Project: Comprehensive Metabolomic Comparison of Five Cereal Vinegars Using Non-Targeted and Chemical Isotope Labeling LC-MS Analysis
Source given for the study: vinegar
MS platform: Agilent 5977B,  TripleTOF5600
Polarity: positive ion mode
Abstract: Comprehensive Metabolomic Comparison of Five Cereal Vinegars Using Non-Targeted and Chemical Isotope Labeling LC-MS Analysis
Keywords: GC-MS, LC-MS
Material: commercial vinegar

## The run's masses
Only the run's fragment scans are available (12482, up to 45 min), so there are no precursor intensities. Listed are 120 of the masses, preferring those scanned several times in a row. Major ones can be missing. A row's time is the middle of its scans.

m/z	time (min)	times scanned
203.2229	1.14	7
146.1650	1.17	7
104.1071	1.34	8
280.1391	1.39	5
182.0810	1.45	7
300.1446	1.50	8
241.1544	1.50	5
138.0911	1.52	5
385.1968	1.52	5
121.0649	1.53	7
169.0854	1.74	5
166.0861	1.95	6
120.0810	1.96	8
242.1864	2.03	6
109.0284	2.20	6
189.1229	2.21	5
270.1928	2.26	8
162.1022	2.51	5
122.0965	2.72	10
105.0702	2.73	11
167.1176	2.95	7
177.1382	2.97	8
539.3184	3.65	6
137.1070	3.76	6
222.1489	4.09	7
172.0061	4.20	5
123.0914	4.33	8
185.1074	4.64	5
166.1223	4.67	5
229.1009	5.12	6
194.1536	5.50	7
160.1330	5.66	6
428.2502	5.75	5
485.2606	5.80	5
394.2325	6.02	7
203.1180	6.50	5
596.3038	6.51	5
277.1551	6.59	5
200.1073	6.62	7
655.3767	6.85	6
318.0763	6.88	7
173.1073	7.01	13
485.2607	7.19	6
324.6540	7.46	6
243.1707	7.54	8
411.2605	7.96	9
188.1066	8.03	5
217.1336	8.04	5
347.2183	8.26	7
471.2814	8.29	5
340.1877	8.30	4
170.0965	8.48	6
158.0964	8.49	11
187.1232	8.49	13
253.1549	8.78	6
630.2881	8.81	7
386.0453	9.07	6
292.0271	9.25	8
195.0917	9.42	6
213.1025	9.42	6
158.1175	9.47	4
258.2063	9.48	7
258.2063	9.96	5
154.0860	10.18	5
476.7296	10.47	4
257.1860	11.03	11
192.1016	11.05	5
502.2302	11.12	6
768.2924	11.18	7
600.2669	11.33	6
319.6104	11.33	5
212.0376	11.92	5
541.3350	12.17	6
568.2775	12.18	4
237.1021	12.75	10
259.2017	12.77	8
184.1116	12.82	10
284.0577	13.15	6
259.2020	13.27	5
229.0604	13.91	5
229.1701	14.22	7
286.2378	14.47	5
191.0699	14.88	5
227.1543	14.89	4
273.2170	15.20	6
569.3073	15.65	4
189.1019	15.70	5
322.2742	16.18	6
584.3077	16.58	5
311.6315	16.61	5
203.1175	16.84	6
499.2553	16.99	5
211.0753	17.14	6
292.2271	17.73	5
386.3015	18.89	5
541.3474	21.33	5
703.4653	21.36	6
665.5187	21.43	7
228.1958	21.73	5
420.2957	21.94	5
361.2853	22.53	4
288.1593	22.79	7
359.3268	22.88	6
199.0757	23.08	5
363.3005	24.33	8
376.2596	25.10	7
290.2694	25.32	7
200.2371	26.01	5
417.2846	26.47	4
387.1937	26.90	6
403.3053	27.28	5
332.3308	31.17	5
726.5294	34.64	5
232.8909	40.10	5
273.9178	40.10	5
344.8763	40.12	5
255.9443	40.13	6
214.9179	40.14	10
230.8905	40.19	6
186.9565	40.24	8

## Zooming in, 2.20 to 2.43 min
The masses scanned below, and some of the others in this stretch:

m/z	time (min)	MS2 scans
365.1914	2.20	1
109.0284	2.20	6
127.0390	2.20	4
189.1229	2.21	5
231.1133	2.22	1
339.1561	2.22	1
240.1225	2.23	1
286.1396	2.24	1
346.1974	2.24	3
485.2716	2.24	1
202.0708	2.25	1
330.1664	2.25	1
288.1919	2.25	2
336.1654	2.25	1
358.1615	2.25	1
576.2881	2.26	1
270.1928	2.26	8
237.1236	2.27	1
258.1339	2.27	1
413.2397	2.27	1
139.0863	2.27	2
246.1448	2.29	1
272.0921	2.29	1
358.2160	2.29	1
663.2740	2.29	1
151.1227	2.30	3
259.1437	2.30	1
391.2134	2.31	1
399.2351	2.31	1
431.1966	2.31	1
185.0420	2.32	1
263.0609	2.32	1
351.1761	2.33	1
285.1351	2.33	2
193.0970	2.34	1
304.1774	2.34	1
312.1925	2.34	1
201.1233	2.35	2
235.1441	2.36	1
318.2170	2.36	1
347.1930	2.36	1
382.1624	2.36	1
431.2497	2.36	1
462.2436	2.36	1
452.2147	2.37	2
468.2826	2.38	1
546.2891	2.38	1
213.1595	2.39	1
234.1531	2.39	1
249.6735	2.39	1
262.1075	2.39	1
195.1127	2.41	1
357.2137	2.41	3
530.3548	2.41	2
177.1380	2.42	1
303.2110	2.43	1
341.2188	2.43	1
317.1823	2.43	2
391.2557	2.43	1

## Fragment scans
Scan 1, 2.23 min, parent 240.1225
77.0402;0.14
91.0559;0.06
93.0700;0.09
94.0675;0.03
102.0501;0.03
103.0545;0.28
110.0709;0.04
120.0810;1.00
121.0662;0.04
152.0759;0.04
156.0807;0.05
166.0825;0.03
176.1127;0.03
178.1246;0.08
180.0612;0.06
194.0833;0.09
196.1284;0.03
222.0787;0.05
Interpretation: Ion formula probably C12H18NO4+. This spectrum alone may not be enough to confirm it.
Peaks:
- 156.0807 C11H10N+
- 120.0810 C8H10N+ (C4H8O4 lost)
- 103.0545 C8H7+ (C4H11NO4 lost)
- 93.0700 C7H9+ (C5H9NO4 lost)

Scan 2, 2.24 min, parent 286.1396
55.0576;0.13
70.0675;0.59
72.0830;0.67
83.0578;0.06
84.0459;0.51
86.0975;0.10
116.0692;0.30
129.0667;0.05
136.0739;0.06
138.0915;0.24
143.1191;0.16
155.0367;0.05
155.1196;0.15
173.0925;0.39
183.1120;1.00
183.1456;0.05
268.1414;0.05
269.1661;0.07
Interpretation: Ion formula probably C12H20N3O5+. This spectrum alone may not be enough to confirm it.

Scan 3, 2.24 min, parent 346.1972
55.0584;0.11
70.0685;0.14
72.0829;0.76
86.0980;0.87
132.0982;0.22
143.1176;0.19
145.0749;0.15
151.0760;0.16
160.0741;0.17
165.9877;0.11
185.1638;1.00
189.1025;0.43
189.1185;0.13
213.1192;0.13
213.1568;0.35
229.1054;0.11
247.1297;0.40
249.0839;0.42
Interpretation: Ion formula probably C15H28N3O6+.

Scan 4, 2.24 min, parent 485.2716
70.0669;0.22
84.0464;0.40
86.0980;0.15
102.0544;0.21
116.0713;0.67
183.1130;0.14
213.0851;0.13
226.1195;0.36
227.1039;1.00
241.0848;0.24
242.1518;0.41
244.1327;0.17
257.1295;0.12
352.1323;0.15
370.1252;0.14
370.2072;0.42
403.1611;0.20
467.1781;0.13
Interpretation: Ion C21H37N6O7+, likely [M+H]+ of C21H36N6O7; structure open.
Peaks:
- 370.2072 C16H28N5O5+ (C5H9NO2 lost)
- 257.1295 C15H17N2O2+
- 241.0848 C11H9N6O+
- 226.1195 C10H16N3O3+
- 183.1130 C9H15N2O2+
- 116.0713 C5H10NO2+
- 102.0544 C4H8NO2+

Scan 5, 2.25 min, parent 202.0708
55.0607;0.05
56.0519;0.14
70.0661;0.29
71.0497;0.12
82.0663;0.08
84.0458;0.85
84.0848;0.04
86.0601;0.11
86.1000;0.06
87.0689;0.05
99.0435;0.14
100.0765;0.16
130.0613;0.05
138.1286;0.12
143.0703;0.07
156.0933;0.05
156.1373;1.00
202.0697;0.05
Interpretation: Ion formula probably C8H12NO5+. This spectrum alone may not be enough to confirm it.

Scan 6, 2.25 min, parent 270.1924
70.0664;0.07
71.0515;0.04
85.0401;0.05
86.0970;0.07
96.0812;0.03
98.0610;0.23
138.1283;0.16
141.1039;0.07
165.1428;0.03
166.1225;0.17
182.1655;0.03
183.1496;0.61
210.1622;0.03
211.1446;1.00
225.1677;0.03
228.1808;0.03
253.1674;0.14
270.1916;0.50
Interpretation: Ion C12H24N5O2+, likely [M+H]+ of C12H23N5O2; structure open.
Peaks:
- 270.1916 C12H24N5O2+ precursor
- 253.1674 C12H21N4O2+ (NH3 lost)
- 211.1446 C11H19N2O2+ (CH5N3 lost)
- 183.1496 C10H19N2O+ (C2H5N3O lost)
- 166.1225 C10H16NO+ (C2H8N4O lost)
- 138.1283 C9H16N+ (C3H8N4O2 lost)
- 98.0610 C5H8NO+ (C7H16N4O lost)
- 86.0970 C5H12N+ (C7H12N4O2 lost)
- 85.0401 C3H5N2O+ (C9H19N3O lost)
- 70.0664 C4H8N+
Candidates for C12H23N5O2 [M+H]+, with the chance of each:
- cyclo(L-Leu-Arg), CC(C)CC1NC(=O)C(CCCNC(=N)N)NC1=O (44%)
- CCC(C)C1NC(=O)C(CCCNC(=N)N)NC1=O (in silico) (7%)
- none of these (49%)

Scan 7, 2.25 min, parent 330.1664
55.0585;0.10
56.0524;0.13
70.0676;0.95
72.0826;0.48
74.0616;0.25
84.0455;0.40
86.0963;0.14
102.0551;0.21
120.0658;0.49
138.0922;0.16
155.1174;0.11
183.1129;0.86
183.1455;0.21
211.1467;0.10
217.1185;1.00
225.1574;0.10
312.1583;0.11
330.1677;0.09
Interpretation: Ion C14H24N3O6+, likely [M+H]+ of C14H23N3O6; structure open.
Peaks:
- 330.1677 C14H24N3O6+ precursor
- 312.1583 C14H22N3O5+ (H2O lost)
- 217.1185 C9H17N2O4+ (C5H7NO2 lost)
- 183.1129 C9H15N2O2+ (C5H9NO4 lost)
- 155.1174 C8H15N2O+ (C6H9NO5 lost)
- 138.0922 C8H12NO+ (C6H12N2O5 lost)
- 120.0658 C4H10NO3+
- 102.0551 C4H8NO2+
- 86.0963 C5H12N+
- 84.0455 C4H6NO+

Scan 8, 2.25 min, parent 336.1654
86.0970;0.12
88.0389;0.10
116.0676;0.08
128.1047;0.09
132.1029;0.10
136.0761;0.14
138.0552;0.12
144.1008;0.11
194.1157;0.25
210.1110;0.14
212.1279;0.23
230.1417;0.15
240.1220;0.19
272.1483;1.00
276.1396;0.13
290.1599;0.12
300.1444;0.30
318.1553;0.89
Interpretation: Ion C14H26NO8+, likely [M+H]+ of C14H25NO8; structure open.
Peaks:
- 318.1553 C14H24NO7+ (H2O lost)
- 300.1444 C14H22NO6+ (2 H2O lost)
- 290.1599 C13H24NO6+ (CH2O2 lost)
- 272.1483 C13H22NO5+ (CH2O2 + H2O lost)
- 240.1220 C12H18NO4+
- 212.1279 C11H18NO3+ (C3H8O5 lost)
- 138.0552 C7H8NO2+
- 136.0761 C8H10NO+
- 132.1029 C6H14NO2+
- 88.0389 C3H6NO2+
- 86.0970 C5H12N+

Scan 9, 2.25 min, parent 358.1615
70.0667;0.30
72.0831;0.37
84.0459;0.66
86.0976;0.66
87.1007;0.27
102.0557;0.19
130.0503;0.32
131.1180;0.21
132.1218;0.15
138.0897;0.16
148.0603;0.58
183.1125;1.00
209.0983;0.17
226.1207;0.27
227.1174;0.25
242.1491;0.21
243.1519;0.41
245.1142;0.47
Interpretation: Ion C15H24N3O7+, likely [M+H]+ of C15H23N3O7; structure open.
Peaks:
- 245.1142 C10H17N2O5+ (C5H7NO2 lost)
- 242.1491 C11H20N3O3+ (C4H4O4 lost)
- 227.1174 C14H15N2O+
- 183.1125 C9H15N2O2+ (C6H9NO5 lost)
- 148.0603 C5H10NO4+
- 131.1180 C6H15N2O+
- 130.0503 C5H8NO3+
- 102.0557 C4H8NO2+
- 86.0976 C5H12N+

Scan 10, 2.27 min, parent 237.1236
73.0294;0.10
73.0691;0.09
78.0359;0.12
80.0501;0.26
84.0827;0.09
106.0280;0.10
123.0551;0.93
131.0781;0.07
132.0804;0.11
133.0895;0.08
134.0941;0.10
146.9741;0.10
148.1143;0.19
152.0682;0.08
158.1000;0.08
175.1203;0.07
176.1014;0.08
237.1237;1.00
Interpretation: Ion C12H17N2O3+, likely [M]+ of C12H17N2O3; structure open.
Peaks:
- 237.1237 C12H17N2O3+ precursor
- 132.0804 C9H10N+ (C3H7NO3 lost)
- 123.0551 C6H7N2O+ (C6H10O2 lost)
- 106.0280 C6H4NO+ (C6H13NO2 lost)
- 80.0501 C5H6N+ (C7H11NO3 lost)
- 73.0294 C3H5O2+ (C9H12N2O lost)
Candidates for C12H17N2O3 [M]+, with the chance of each:
- NC(=O)c1ccc[n+](CCCCCC(=O)O)c1 (in silico) (17%)
- none of these (83%)

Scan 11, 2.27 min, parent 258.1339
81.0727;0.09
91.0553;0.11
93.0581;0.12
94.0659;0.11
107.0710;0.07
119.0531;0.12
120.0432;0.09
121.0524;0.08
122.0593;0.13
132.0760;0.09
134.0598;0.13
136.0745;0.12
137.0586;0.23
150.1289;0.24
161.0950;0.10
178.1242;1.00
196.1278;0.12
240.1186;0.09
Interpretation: Tentative formulas, best first: C12H20NO5+, score 0.55. Assuming C12H20NO5+: assigned ions: 178.1242 C11H16NO+, 150.1289 C10H16N+, 134.0598 C8H8NO+, 122.0593 C7H8NO+, 107.0710 C4H11O3+, 94.0659 C6H8N+, 91.0553 C7H7+. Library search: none.

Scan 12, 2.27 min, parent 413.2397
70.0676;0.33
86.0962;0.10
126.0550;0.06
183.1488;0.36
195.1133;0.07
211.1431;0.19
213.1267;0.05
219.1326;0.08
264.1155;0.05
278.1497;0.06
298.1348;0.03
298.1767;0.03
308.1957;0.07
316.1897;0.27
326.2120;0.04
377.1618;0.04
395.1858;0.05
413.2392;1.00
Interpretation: Ion C19H33N4O6+, likely [M+H]+ of C19H32N4O6; structure open.
Peaks:
- 413.2392 C19H33N4O6+ precursor
- 298.1767 C14H24N3O4+ (C5H9NO2 lost)
- 278.1497 C14H20N3O3+ (C5H13NO3 lost)
- 195.1133 C10H15N2O2+
- 183.1488 C10H19N2O+
- 126.0550 C6H8NO2+
- 86.0962 C5H12N+

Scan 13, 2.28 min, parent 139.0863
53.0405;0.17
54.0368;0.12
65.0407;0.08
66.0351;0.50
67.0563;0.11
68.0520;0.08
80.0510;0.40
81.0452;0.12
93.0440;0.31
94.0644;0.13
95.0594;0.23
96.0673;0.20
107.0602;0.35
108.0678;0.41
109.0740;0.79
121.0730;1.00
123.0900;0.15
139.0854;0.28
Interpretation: Ion C7H11N2O+, likely [M+H]+ of C7H10N2O; structure open.

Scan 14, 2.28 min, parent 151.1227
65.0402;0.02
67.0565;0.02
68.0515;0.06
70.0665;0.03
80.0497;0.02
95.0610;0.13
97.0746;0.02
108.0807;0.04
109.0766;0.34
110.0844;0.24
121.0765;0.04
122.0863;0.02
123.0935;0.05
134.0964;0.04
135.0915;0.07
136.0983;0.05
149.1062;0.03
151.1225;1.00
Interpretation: Composition C9H15N2+; not identified further.
Peaks:
- 151.1225 C9H15N2+ precursor
- 135.0915 C8H11N2+ (CH4 lost)
- 134.0964 C9H12N+ (NH3 lost)
- 121.0765 C7H9N2+ (C2H6 lost)
- 109.0766 C6H9N2+ (C3H6 lost)
- 108.0807 C7H10N+ (C2H5N lost)
- 95.0610 C5H7N2+ (C4H8 lost)
- 80.0497 C5H6N+ (C4H9N lost)
- 70.0665 C4H8N+ (C5H7N lost)

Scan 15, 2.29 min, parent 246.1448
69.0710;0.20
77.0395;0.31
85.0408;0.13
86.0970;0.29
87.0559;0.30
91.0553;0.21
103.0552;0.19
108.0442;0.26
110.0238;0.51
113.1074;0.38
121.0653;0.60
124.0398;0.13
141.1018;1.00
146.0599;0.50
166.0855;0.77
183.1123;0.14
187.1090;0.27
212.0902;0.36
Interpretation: Ion C10H20N3O4+, likely [M+H]+ of C10H19N3O4; structure open.
Peaks:
- 187.1090 C8H15N2O3+ (C2H5NO lost)
- 183.1123 C9H15N2O2+ (CH5NO2 lost)
- 146.0599 C9H8NO+
- 141.1018 C7H13N2O+ (C3H7NO3 lost)
- 124.0398 C6H6NO2+
- 121.0653 C8H9O+
- 113.1074 C6H13N2+ (C4H7NO4 lost)
- 110.0238 C5H4NO2+
- 108.0442 C6H6NO+
- 103.0552 C8H7+
- 91.0553 C7H7+
- 87.0559 C3H7N2O+ (C7H13NO3 lost)
- 86.0970 C5H12N+ (C5H8N2O4 lost)
- 85.0408 C3H5N2O+ (C7H15NO3 lost)
- 77.0395 C6H5+
- 69.0710 C5H9+ (C5H11N3O4 lost)
Candidates for C10H19N3O4 [M+H]+, with the chance of each:
- Asn-Leu, CC(C)CC(NC(=O)C(N)CC(N)=O)C(=O)O (20%)
- Asparaginyl-Isoleucine, CCC(C)C(NC(=O)C(N)CC(N)=O)C(=O)O (5%)
- 2-[(2,4-diamino-4-oxobutanoyl)amino]hexanoic acid, CCCCC(NC(=O)C(N)CC(N)=O)C(=O)O (4%)
- none of these (71%)

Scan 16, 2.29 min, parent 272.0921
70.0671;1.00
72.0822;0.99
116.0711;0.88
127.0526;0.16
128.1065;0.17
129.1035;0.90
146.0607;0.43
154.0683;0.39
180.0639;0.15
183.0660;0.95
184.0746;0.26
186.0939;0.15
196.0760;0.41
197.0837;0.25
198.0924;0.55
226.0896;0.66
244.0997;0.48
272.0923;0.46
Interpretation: Ion C15H14NO4+, likely [M+H]+ of C15H13NO4; structure open.

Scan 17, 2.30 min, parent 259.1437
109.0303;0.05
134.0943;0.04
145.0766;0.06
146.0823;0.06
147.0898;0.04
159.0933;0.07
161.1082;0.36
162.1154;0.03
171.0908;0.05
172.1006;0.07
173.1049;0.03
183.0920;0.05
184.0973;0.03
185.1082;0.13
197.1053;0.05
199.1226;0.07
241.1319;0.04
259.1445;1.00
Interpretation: Composition C15H19N2O2+; not identified further.
Peaks:
- 259.1445 C15H19N2O2+ precursor
- 199.1226 C13H15N2+ (C2H4O2 lost)
- 185.1082 C12H13N2+ (C3H6O2 lost)
- 183.0920 C12H11N2+ (C3H8O2 lost)
- 172.1006 C11H12N2+•
- 161.1082 C10H13N2+ (C5H6O2 lost)
- 159.0933 C10H11N2+ (C5H8O2 lost)
- 145.0766 C9H9N2+ (C6H10O2 lost)

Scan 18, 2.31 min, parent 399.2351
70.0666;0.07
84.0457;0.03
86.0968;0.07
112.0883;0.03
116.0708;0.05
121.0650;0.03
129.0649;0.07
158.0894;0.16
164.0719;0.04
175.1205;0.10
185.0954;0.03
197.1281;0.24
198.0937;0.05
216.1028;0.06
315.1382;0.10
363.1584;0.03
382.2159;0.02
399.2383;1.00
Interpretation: [M+H]+ of C17H30N6O5; probably Pyroglutamylisoleucylarginine, CCC(C)C(NC(=O)C1CCC(=O)N1)C(=O)NC(CCCN=C(N)N)C(=O)O or a near isomer.
Peaks:
- 399.2383 C17H31N6O5+ precursor
- 216.1028 C13H14NO2+
- 197.1281 C10H17N2O2+
- 164.0719 C9H10NO2+
- 121.0650 C8H9O+
- 116.0708 C5H10NO2+
- 86.0968 C5H12N+
- 84.0457 C4H6NO+
Candidates for C17H30N6O5 [M+H]+, with the chance of each:
- Pyroglutamylisoleucylarginine, CCC(C)C(NC(=O)C1CCC(=O)N1)C(=O)NC(CCCN=C(N)N)C(=O)O (44%)
- CC(C)CC(NC(=O)C1CCC(=O)N1)C(=O)NC(CCCN=C(N)N)C(=O)O (8%)
- none of these (48%)

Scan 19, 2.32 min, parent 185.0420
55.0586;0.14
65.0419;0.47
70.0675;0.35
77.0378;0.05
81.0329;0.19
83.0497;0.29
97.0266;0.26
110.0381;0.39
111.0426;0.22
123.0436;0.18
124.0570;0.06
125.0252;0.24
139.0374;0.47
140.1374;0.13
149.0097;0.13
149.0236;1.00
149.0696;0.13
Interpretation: Ion C6H10NaO5+, likely [M+Na]+ of C6H10O5; structure open.

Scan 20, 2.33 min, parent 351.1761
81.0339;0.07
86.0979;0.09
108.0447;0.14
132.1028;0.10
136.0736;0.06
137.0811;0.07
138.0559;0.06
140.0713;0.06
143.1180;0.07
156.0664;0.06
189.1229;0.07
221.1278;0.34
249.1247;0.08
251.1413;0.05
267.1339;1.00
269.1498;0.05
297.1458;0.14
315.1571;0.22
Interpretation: Ion C14H27N2O8+, likely [M+H]+ of C14H26N2O8; structure open. Likely class: Carboxylic acids and derivatives.
Peaks:
- 315.1571 C14H23N2O6+ (2 H2O lost)
- 297.1458 C14H21N2O5+ (3 H2O lost)
- 269.1498 C13H21N2O4+
- 267.1339 C13H19N2O4+
- 251.1413 C13H19N2O3+
- 249.1247 C13H17N2O3+
- 221.1278 C12H17N2O2+
- 189.1229 C8H17N2O3+ (C6H10O5 lost)
- 156.0664 C7H10NO3+ (C7H17NO5 lost)
- 143.1180 C7H15N2O+
- 140.0713 C7H10NO2+
- 138.0559 C7H8NO2+
- 137.0811 C5H13O4+
- 132.1028 C6H14NO2+
- 108.0447 C6H6NO+
- 81.0339 C5H5O+

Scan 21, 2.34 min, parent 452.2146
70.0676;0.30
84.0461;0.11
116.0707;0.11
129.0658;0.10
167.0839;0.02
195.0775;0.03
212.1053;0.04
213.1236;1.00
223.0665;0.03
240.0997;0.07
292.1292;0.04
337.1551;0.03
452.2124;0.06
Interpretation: Ion C20H30N5O7+, likely [M+H]+ of C20H29N5O7; structure open.
Peaks:
- 452.2124 C20H30N5O7+ precursor
- 292.1292 C14H18N3O4+ (C6H12N2O3 lost)
- 213.1236 C10H17N2O3+
- 129.0658 C5H9N2O2+
- 116.0707 C5H10NO2+
Candidates for C20H29N5O7 [M+H]+, with the chance of each:
- NC(=O)CCC(NC(=O)C1CCC(=O)N1)C(=O)N1CCCC1C(=O)N1CCCC1C(=O)O (in silico) (21%)
- none of these (79%)

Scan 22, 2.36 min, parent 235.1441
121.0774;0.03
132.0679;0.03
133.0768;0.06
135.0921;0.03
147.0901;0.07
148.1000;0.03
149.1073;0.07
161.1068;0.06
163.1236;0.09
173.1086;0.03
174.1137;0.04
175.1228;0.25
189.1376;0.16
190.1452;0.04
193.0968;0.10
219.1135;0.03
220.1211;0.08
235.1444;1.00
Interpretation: Ion C13H19N2O2+, likely [M+H]+ of C13H18N2O2; structure open.
Peaks:
- 235.1444 C13H19N2O2+ precursor
- 220.1211 C12H16N2O2+•
- 219.1135 C12H15N2O2+ (CH4 lost)
- 193.0968 C10H13N2O2+ (C3H6 lost)
- 175.1228 C11H15N2+ (C2H4O2 lost)
- 173.1086 C11H13N2+ (C2H6O2 lost)
- 163.1236 C10H15N2+ (C3H4O2 lost)
- 161.1068 C10H13N2+ (C3H6O2 lost)
- 149.1073 C9H13N2+ (C4H6O2 lost)
- 148.1000 C9H12N2+•
- 135.0921 C8H11N2+ (C5H8O2 lost)
- 133.0768 C8H9N2+ (C5H10O2 lost)
- 132.0679 C8H8N2+•
- 121.0774 C7H9N2+ (C6H10O2 lost)

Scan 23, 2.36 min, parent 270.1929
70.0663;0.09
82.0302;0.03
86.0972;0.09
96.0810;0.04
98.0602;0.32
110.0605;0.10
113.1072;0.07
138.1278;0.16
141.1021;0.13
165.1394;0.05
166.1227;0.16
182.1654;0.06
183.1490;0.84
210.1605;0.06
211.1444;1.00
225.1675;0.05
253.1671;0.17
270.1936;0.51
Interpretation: Ion C12H24N5O2+, likely [M+H]+ of C12H23N5O2; structure open.
Peaks:
- 270.1936 C12H24N5O2+ precursor
- 253.1671 C12H21N4O2+ (NH3 lost)
- 211.1444 C11H19N2O2+ (CH5N3 lost)
- 210.1605 C11H20N3O+ (CH4N2O lost)
- 183.1490 C10H19N2O+ (C2H5N3O lost)
- 182.1654 C10H20N3+ (C2H4N2O2 lost)
- 166.1227 C10H16NO+ (C2H8N4O lost)
- 165.1394 C10H17N2+ (C2H7N3O2 lost)
- 141.1021 C7H13N2O+ (C5H11N3O lost)
- 138.1278 C9H16N+ (C3H8N4O2 lost)
- 113.1072 C6H13N2+ (C6H11N3O2 lost)
- 110.0605 C6H8NO+ (C6H16N4O lost)
- 98.0602 C5H8NO+ (C7H16N4O lost)
- 86.0972 C5H12N+ (C7H12N4O2 lost)
- 70.0663 C4H8N+
Candidates for C12H23N5O2 [M+H]+, with the chance of each:
- cyclo(L-Leu-Arg), CC(C)CC1NC(=O)C(CCCNC(=N)N)NC1=O (44%)
- CCC(C)C1NC(=O)C(CCCNC(=N)N)NC1=O (in silico) (7%)
- none of these (49%)

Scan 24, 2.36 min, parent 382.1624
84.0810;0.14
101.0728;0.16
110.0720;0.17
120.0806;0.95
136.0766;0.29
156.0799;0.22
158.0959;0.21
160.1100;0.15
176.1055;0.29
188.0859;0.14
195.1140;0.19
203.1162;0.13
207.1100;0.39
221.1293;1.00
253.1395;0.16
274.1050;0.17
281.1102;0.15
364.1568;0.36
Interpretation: By mass alone: 136.0766 C8H10NO+, 120.0806 C8H10N+, 84.0810 C5H10N+. Tentative formulas, best first: C15H29NO8P+, score 0.31. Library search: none.

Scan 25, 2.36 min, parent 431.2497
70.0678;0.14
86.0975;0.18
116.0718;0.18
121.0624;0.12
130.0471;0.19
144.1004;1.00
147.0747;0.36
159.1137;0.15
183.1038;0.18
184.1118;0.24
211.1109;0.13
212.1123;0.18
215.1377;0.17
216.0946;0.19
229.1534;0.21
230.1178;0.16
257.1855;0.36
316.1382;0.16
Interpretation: Ion formula probably C19H35N4O7+. This spectrum alone may not be enough to confirm it.
Peaks:
- 257.1855 C13H25N2O3+ (C6H10N2O4 lost)
- 230.1178 C14H16NO2+
- 216.0946 C17H12+•
- 184.1118 C13H14N+
- 183.1038 C13H13N+•
- 159.1137 C7H15N2O2+
- 116.0718 C5H10NO2+
- 86.0975 C5H12N+

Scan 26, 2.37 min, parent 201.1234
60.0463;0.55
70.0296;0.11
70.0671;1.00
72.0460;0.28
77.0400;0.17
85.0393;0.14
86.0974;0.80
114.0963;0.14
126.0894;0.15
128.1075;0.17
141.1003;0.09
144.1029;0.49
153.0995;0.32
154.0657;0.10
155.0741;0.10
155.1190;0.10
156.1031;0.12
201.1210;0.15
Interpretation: Ion C9H17N2O3+, likely [M+H]+ of C9H16N2O3; structure open. Some main peaks are unassigned, so the spectrum may be mixed.

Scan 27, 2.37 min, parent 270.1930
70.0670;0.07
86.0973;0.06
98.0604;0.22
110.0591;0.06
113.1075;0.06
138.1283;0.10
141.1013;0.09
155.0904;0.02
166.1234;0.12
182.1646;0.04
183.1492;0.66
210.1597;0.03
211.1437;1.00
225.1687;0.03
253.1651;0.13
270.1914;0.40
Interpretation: Ion C12H24N5O2+, likely [M+H]+ of C12H23N5O2; structure open.
Peaks:
- 270.1914 C12H24N5O2+ precursor
- 253.1651 C12H21N4O2+ (NH3 lost)
- 211.1437 C11H19N2O2+ (CH5N3 lost)
- 183.1492 C10H19N2O+ (C2H5N3O lost)
- 182.1646 C10H20N3+ (C2H4N2O2 lost)
- 166.1234 C10H16NO+ (C2H8N4O lost)
- 138.1283 C9H16N+ (C3H8N4O2 lost)
- 113.1075 C6H13N2+ (C6H11N3O2 lost)
- 98.0604 C5H8NO+ (C7H16N4O lost)
- 86.0973 C5H12N+ (C7H12N4O2 lost)
Candidates for C12H23N5O2 [M+H]+, with the chance of each:
- cyclo(L-Leu-Arg), CC(C)CC1NC(=O)C(CCCNC(=N)N)NC1=O (44%)
- CCC(C)C1NC(=O)C(CCCNC(=N)N)NC1=O (in silico) (7%)
- none of these (49%)

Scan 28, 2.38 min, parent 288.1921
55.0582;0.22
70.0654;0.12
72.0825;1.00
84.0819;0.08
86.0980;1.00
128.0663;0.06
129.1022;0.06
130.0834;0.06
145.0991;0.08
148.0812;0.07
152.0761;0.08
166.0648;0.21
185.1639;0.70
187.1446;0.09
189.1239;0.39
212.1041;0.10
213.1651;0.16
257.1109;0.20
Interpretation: By mass alone: 84.0819 C5H10N+, 70.0654 C4H8N+. No formula scored well. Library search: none.

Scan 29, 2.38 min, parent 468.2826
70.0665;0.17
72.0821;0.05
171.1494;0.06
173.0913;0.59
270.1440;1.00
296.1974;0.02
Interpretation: Ion C22H38N5O6+, likely [M+H]+ of C22H37N5O6; structure open. Likely class: Polypeptides.
Peaks:
- 270.1440 C12H20N3O4+ (C10H18N2O2 lost)
- 171.1494 C9H19N2O+
- 72.0821 C4H10N+
Candidates for C22H37N5O6 [M+H]+, with the chance of each:
- CC(C)C(N)C(=O)NC(C(=O)N1CCCC1C(=O)N1CCCC1C(=O)NCC(=O)O)C(C)C (in silico) (20%)
- none of these (80%)

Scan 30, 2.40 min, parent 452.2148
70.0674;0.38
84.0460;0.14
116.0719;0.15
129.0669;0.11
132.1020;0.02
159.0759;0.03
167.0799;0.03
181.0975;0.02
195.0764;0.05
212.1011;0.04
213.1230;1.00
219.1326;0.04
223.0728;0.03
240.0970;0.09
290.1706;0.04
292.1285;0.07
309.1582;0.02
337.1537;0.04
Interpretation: Ion C20H30N5O7+, likely [M+H]+ of C20H29N5O7; structure open. Likely class: Polypeptides.
Peaks:
- 292.1285 C14H18N3O4+ (C6H12N2O3 lost)
- 240.0970 C10H14N3O4+
- 213.1230 C10H17N2O3+
- 195.0764 C9H11N2O3+
- 129.0669 C5H9N2O2+
- 116.0719 C5H10NO2+
Candidates for C20H29N5O7 [M+H]+, with the chance of each:
- NC(=O)CCC(NC(=O)C1CCC(=O)N1)C(=O)N1CCCC1C(=O)N1CCCC1C(=O)O (in silico) (21%)
- none of these (79%)

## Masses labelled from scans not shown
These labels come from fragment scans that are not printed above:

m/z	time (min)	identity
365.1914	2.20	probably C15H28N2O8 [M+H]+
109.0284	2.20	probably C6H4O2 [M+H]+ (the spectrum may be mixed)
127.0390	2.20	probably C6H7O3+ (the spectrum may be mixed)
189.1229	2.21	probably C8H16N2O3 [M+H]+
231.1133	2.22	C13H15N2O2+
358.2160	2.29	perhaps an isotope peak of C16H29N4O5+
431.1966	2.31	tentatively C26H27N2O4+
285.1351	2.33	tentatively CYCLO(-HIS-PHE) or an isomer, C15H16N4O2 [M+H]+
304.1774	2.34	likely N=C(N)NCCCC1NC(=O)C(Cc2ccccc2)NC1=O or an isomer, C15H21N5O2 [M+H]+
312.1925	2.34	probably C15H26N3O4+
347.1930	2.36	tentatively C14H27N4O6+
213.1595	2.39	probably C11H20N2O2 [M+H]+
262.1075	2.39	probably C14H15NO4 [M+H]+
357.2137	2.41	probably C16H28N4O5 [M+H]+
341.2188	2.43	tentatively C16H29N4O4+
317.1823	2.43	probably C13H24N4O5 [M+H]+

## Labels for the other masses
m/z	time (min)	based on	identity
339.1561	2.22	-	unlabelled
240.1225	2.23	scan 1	tentatively C12H18NO4+
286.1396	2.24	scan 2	tentatively C12H20N3O5+
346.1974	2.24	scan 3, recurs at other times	tentatively C15H28N3O6+ (perhaps background, or a peak's tail)
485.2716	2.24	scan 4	probably C21H36N6O7 [M+H]+
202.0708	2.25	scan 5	tentatively C8H12NO5+
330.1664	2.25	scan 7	probably C14H23N3O6 [M+H]+
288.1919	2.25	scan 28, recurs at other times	unlabelled (perhaps background, or a peak's tail)
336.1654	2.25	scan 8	probably C14H25NO8 [M+H]+
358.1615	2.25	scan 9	probably C15H23N3O7 [M+H]+
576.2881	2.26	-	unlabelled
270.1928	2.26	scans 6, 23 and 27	probably C12H23N5O2 [M+H]+
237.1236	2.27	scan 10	probably C12H17N2O3 [M]+
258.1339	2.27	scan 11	unlabelled
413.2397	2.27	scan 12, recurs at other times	probably C19H32N4O6 [M+H]+ (perhaps background, or a peak's tail)
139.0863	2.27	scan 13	probably C7H10N2O [M+H]+
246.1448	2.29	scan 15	probably C10H19N3O4 [M+H]+
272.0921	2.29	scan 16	probably C15H13NO4 [M+H]+
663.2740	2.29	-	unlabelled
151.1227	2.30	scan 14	C9H15N2+
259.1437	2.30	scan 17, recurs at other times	C15H19N2O2+ (perhaps background, or a peak's tail)
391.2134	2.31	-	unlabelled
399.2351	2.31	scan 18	likely Pyroglutamylisoleucylarginine or an isomer, C17H30N6O5 [M+H]+
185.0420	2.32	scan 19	probably C6H10O5 [M+Na]+
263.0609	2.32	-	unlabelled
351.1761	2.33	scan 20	probably C14H26N2O8 [M+H]+
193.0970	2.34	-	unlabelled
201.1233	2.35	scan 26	probably C9H16N2O3 [M+H]+ (the spectrum may be mixed)
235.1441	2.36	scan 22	probably C13H18N2O2 [M+H]+
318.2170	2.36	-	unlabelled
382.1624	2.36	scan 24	unlabelled
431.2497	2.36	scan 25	tentatively C19H35N4O7+
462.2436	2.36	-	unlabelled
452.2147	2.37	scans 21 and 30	probably C20H29N5O7 [M+H]+
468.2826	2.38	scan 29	probably C22H37N5O6 [M+H]+
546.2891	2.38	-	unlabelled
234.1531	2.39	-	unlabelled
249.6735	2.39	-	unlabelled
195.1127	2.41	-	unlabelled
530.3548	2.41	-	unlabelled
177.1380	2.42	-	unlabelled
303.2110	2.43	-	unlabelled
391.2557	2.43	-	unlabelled